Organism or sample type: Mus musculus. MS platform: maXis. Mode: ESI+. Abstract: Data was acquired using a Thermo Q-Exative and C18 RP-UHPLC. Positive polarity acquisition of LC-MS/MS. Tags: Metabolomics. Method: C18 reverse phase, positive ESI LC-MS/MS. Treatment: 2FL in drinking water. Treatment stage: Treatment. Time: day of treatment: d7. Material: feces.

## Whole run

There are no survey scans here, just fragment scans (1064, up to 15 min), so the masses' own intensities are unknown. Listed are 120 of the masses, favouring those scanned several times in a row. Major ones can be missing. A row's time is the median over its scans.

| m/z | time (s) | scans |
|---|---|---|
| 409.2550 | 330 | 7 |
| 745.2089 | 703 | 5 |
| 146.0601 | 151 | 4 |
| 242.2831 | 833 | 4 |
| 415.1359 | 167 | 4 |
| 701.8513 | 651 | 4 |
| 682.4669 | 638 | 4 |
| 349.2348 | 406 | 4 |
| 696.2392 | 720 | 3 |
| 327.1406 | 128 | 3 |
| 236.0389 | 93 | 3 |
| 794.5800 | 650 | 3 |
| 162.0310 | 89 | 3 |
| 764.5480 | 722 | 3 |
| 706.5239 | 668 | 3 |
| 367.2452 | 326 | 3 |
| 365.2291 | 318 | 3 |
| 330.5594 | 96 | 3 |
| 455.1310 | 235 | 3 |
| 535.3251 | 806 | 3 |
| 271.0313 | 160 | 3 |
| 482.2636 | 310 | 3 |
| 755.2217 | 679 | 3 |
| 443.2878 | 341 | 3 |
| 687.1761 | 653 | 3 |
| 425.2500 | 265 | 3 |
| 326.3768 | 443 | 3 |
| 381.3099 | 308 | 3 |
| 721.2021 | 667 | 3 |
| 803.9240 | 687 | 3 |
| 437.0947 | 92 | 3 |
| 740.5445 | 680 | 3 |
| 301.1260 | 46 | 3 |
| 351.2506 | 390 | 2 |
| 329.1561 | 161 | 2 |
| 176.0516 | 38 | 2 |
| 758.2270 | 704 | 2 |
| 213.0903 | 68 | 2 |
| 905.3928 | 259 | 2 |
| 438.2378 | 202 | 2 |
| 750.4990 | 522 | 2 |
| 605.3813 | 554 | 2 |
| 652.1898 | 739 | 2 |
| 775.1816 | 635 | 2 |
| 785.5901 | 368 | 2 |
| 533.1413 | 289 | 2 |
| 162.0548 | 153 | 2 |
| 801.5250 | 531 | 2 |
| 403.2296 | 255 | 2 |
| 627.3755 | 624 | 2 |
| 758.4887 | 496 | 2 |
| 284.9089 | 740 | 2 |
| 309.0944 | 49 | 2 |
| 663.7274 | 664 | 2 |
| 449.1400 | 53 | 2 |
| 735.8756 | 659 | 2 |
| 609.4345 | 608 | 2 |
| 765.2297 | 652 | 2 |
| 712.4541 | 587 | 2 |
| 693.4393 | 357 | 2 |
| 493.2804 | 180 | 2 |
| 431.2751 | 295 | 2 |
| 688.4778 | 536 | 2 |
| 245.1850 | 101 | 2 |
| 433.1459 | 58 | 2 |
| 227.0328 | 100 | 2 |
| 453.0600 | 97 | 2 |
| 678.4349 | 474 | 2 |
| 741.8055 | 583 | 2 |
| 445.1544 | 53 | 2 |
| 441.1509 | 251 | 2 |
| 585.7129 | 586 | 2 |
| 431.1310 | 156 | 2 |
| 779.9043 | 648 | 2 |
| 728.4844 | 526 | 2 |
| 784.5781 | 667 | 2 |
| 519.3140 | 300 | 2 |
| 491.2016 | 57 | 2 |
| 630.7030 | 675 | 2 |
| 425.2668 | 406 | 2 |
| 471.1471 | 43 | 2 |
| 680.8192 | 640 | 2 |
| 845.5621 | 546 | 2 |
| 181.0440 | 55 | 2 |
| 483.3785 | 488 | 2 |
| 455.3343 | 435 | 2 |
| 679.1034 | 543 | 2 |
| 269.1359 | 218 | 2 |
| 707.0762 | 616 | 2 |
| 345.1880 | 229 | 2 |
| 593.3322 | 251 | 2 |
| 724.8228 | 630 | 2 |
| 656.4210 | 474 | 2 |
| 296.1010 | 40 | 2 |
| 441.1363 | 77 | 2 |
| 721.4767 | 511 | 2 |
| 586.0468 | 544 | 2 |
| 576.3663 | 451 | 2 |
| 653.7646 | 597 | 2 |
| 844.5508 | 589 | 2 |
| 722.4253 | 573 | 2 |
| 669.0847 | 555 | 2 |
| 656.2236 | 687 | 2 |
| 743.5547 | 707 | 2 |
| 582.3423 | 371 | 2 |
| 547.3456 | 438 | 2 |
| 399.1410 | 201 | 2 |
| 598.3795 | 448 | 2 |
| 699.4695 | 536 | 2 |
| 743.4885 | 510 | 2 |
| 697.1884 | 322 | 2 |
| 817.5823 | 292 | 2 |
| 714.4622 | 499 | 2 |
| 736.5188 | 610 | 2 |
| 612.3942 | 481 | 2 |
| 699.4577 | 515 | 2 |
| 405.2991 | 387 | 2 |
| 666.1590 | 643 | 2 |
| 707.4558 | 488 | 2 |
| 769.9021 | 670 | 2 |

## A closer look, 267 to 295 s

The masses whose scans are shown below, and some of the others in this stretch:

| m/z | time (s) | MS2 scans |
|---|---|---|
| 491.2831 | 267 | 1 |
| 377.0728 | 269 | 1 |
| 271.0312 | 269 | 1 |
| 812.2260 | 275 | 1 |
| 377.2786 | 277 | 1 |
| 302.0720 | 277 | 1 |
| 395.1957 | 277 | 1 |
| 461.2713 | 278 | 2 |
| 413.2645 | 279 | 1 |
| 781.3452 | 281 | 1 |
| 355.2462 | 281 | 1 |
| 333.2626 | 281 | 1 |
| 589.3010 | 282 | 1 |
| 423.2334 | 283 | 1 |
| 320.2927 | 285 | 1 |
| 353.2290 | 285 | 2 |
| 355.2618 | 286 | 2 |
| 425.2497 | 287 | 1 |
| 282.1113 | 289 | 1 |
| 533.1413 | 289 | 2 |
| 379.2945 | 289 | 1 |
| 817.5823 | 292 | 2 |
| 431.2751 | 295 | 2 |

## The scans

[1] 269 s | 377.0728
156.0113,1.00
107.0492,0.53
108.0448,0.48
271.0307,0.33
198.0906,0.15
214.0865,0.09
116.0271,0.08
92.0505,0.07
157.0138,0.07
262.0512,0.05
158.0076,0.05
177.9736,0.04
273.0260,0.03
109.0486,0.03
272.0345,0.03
By mass alone: 108.0448 C6H6NO+, 107.0492 C7H7O+.

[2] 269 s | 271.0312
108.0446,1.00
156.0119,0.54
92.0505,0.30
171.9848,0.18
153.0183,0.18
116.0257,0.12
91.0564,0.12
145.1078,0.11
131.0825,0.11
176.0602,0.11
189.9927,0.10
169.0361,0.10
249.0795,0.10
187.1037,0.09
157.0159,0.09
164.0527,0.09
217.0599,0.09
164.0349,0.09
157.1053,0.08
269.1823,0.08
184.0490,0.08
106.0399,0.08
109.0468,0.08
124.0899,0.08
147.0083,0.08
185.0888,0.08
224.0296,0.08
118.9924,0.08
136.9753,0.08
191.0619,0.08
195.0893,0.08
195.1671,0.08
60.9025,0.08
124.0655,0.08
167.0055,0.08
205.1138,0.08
Peaks explained: 156.0119 C6H6NO2S+, 108.0446 C6H6NO+, 106.0399 C5H4N3+. [M+H]+ of C9H10N4O2S2; best candidate, uncertain: sulfamethizole, Cc1nnc(NS(=O)(=O)c2ccc(N)cc2)s1. Class: Benzene and substituted derivatives.
Chance of each structure for C9H10N4O2S2 [M+H]+: sulfamethizole, Cc1nnc(NS(=O)(=O)c2ccc(N)cc2)s1: 0.56 | something else: 0.44

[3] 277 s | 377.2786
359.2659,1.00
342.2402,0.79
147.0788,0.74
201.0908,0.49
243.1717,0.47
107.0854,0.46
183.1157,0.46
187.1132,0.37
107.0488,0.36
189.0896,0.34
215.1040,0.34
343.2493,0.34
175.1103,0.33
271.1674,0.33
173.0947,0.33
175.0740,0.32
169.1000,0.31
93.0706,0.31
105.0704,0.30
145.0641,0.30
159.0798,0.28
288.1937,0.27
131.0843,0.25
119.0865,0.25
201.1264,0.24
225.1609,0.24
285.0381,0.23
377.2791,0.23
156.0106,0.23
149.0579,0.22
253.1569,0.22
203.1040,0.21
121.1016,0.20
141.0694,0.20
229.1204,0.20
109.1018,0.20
Tentative composition C22H37N2O3+. A better scan would help confirm this.

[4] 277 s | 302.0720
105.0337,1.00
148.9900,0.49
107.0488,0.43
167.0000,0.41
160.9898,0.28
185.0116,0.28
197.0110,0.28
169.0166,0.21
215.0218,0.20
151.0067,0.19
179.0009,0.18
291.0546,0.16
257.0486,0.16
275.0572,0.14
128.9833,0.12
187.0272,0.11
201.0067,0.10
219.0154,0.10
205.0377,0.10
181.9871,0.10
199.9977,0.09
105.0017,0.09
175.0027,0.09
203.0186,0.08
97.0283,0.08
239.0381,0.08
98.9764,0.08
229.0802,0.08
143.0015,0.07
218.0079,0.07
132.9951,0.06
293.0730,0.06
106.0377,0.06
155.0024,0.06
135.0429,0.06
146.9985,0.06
By mass alone: 97.0283 C5H5O2+. Candidate ion formulas, none certain: C12H17ClN3O2S+, score 0.24; C9H20NO6S2+, score 0.14.

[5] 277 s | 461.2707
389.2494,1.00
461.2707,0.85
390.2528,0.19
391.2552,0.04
Ion C21H42NaO9+, likely [M+Na]+ of C21H42O9; structure open.
Chance of each structure for C21H42O9 [M+Na]+: CC(O)COC(C)COC(C)COC(C)COC(C)COC(C)COCCC(=O)O: 0.24 | CC(O)COC(C)COC(C)COC(C)COC(C)COC(C)COC(C)C(=O)O (in silico): 0.11 | something else: 0.65

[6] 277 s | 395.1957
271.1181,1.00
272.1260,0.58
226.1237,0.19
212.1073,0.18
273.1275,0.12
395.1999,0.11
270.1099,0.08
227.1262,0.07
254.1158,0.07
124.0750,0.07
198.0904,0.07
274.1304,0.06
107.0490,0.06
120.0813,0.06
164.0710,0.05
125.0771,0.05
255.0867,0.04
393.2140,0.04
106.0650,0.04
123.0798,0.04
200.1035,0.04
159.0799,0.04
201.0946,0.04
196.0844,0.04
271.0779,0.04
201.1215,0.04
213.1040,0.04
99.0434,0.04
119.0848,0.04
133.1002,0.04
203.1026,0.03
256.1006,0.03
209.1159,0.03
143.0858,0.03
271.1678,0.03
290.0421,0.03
By mass alone: 120.0813 C8H10N+, 107.0490 C7H7O+.

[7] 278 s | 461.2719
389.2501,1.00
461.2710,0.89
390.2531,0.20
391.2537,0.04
Ion C21H42NaO9+, likely [M+Na]+ of C21H42O9; structure open.
Chance of each structure for C21H42O9 [M+Na]+: CC(O)COC(C)COC(C)COC(C)COC(C)COC(C)COCCC(=O)O: 0.24 | CC(O)COC(C)COC(C)COC(C)COC(C)COC(C)COC(C)C(=O)O (in silico): 0.11 | something else: 0.65

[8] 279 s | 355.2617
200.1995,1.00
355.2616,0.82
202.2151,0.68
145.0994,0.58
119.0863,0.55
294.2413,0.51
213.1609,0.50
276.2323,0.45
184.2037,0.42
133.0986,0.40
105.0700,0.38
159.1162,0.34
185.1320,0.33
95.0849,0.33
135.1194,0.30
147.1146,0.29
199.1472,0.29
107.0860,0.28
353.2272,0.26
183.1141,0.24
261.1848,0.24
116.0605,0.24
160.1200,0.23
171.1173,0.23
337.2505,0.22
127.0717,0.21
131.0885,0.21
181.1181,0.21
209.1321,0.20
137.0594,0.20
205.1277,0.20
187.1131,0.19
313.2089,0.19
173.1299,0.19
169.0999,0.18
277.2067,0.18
Precursor loses H2O to 337.2505. Peaks explained: 119.0863 C9H11+, 105.0700 C8H9+. Tentative composition C24H35O2+. Some main peaks are unassigned, so the spectrum may be mixed.

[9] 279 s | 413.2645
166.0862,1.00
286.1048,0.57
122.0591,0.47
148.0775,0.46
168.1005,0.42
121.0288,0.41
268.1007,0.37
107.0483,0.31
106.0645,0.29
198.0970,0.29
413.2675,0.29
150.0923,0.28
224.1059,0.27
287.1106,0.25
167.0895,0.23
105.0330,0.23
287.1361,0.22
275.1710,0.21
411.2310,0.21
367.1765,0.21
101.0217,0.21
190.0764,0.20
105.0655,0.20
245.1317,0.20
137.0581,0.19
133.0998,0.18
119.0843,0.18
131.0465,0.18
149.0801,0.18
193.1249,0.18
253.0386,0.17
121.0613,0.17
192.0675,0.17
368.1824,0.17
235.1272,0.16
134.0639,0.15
Tentative composition C24H38NaO4+. A better scan would help confirm this. Some main peaks are unassigned, so the spectrum may be mixed.

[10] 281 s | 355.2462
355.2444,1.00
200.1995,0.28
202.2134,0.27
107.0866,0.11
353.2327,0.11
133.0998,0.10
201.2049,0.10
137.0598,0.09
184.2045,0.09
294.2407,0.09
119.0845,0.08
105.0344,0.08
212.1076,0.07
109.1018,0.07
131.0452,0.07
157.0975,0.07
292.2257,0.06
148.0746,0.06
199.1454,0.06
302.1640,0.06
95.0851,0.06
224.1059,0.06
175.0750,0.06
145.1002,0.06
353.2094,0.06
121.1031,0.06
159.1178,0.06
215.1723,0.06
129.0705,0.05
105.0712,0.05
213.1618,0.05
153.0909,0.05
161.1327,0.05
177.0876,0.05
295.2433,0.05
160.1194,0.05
By mass alone: 161.1327 C12H17+, 129.0705 C10H9+, 109.1018 C8H13+, 95.0851 C7H11+.

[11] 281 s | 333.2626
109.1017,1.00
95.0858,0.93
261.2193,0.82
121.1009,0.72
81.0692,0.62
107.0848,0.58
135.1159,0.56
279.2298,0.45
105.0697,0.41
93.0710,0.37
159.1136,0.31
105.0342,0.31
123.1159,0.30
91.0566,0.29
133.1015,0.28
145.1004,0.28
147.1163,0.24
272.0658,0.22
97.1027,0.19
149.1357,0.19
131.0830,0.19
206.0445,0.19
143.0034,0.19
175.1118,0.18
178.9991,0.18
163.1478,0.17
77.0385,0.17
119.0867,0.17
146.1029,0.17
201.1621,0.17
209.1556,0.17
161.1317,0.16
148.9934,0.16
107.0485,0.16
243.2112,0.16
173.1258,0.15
Tentatively 9,10,11-trihydroxyoctadecanoic acid, CCCCCCCC(O)C(O)C(O)CCCCCCCC(=O)O or a related isomer (C18H36O5, [M+H]+). Class: Fatty Acyls.

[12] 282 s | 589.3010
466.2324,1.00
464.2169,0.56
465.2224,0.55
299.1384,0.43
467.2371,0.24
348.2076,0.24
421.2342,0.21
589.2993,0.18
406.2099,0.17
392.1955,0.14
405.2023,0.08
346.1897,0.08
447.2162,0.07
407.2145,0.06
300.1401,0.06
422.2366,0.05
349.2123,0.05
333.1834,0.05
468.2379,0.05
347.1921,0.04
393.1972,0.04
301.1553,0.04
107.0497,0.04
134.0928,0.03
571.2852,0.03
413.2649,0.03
Assigned product ions: 466.2324 C26H32N3O5+, 464.2169 C26H30N3O5+, 421.2342 C22H33N2O6+, 392.1955 C23H26N3O3+, 348.2076 C22H26N3O+, 299.1384 C17H19N2O3+. Ion C33H41N4O6+, likely [M+H]+ of C33H40N4O6; structure open. Class: Tetrapyrroles and derivatives.
Chance of each structure for C33H40N4O6 [M+H]+: CC=C1C(=CC2=NC(=Cc3[nH]c(CC4NC(=O)C(CC)=C4C)c(C)c3CCC(=O)O)C(CCC(=O)O)=C2C)NC(=O)C1C (in silico): 0.13 | something else: 0.87

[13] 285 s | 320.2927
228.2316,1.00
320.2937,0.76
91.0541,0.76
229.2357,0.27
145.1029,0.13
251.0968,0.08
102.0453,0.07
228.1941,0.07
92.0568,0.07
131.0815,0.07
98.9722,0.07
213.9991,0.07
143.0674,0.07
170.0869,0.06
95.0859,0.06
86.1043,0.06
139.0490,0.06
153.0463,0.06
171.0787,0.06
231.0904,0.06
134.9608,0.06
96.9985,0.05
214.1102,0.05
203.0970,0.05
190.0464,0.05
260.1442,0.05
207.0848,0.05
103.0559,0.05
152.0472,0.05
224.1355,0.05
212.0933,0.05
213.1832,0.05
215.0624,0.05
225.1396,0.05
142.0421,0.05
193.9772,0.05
Tentative composition C21H38NO+. A better scan would help confirm this.
Chance of each structure for C21H38NO [M]+: benzyl-(2-hydroxydodecyl)-dimethylazanium, CCCCCCCCCCC(O)C[N+](C)(C)Cc1ccccc1: 0.20 | something else: 0.80

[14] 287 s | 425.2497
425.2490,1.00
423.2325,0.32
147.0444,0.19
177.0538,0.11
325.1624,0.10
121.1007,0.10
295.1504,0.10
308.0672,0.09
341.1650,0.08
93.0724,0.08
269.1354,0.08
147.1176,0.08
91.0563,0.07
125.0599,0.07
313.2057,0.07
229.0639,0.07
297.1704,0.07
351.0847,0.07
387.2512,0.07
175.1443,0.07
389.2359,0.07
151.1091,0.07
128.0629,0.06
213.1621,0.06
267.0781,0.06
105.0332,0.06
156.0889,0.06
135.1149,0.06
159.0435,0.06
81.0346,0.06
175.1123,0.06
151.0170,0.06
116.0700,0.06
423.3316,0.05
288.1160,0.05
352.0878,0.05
By mass alone: 125.0599 C7H9O2+, 121.1007 C9H13+, 116.0700 C5H10NO2+.

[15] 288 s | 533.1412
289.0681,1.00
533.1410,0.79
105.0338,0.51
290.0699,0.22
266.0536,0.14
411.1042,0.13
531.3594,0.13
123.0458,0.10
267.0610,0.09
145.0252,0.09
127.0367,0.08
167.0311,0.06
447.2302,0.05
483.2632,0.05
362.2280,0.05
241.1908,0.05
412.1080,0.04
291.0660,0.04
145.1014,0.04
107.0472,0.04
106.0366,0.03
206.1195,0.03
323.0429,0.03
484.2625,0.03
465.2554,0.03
The ion is C27H26NaO10+.

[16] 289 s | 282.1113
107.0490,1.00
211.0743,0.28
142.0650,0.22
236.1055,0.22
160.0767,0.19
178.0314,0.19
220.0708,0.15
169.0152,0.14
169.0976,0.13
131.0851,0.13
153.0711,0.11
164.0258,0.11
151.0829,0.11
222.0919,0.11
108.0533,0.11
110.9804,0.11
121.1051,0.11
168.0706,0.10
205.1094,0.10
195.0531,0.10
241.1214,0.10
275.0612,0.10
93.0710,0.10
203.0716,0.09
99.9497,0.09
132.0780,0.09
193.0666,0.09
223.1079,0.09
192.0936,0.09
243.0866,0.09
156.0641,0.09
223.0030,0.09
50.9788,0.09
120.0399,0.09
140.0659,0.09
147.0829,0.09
Precursor loses CH2O2 to 236.1055. By mass alone: 142.0650 C10H8N+, 131.0851 C10H11+, 107.0490 C7H7O+. Candidate ion formulas, none certain: C17H16NO3+, score 0.59. Top candidate: [M+H]+ of C17H15NO3.

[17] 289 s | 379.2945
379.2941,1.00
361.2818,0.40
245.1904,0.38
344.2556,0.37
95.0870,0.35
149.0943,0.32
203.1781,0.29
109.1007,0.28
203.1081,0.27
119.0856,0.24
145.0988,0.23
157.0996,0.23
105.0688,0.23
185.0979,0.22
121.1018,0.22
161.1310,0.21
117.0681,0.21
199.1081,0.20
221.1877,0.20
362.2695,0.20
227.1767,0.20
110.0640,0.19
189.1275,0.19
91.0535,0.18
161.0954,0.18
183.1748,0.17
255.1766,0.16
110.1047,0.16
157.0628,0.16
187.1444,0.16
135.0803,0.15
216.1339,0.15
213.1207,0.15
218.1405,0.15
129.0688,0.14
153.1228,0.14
Tentative composition C22H39N2O3+. A better scan would help confirm this.

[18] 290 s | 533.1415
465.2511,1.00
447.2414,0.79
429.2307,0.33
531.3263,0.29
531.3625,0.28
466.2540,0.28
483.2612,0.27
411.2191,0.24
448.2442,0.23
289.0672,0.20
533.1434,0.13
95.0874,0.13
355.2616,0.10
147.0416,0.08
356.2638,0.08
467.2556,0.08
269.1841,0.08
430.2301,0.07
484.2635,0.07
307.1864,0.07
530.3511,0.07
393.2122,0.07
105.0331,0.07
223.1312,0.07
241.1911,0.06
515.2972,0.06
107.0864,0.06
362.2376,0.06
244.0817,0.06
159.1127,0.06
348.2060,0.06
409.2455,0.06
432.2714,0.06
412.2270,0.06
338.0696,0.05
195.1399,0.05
Tentative composition C27H26NaO10+. A better scan would help confirm this. Some main peaks are unassigned, so the spectrum may be mixed.

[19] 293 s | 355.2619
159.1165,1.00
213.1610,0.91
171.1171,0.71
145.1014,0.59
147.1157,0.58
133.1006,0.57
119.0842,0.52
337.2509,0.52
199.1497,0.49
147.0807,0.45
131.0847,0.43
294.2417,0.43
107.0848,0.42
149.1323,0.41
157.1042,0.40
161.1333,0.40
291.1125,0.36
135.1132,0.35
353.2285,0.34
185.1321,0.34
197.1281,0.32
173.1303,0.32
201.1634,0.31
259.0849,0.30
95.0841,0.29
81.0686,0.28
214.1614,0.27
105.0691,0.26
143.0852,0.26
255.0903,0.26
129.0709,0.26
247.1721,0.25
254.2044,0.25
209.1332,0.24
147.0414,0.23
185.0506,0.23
Precursor loses H2O to 337.2509. Assigned ions: 337.2509 C24H33O+, 171.1171 C13H15+, 159.1165 C12H15+, 147.0807 C10H11O+, 145.1014 C11H13+, 133.1006 C10H13+. The ion is C24H35O2+.

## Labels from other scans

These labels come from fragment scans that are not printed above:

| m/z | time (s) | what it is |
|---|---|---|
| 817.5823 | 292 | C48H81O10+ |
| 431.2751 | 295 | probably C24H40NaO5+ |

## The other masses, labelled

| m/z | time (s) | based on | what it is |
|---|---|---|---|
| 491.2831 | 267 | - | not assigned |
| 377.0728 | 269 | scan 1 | not assigned |
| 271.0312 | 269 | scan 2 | tentatively sulfamethizole, C9H10N4O2S2 [M+H]+, often an added standard |
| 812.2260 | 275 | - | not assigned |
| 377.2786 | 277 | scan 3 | tentatively C22H37N2O3+ |
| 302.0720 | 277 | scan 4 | not assigned |
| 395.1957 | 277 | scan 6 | not assigned |
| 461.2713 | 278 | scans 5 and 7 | probably C21H42O9 [M+Na]+ |
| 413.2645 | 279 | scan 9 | tentatively C24H38NaO4+ (the spectrum may be mixed) |
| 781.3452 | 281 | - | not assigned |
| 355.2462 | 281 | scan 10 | not assigned |
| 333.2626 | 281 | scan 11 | tentatively 9,10,11-trihydroxyoctadecanoic acid or an isomer, C18H36O5 [M+H]+ |
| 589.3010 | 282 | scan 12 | probably C33H40N4O6 [M+H]+ |
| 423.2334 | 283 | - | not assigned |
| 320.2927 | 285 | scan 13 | tentatively C21H38NO+ |
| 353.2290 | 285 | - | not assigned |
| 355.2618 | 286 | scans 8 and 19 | tentatively C24H35O2+ (the spectrum may be mixed) |
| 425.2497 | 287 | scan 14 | not assigned |
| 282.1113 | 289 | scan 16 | not assigned |
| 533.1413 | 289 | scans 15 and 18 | C27H26NaO10+ |
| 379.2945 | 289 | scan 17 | tentatively C22H39N2O3+ |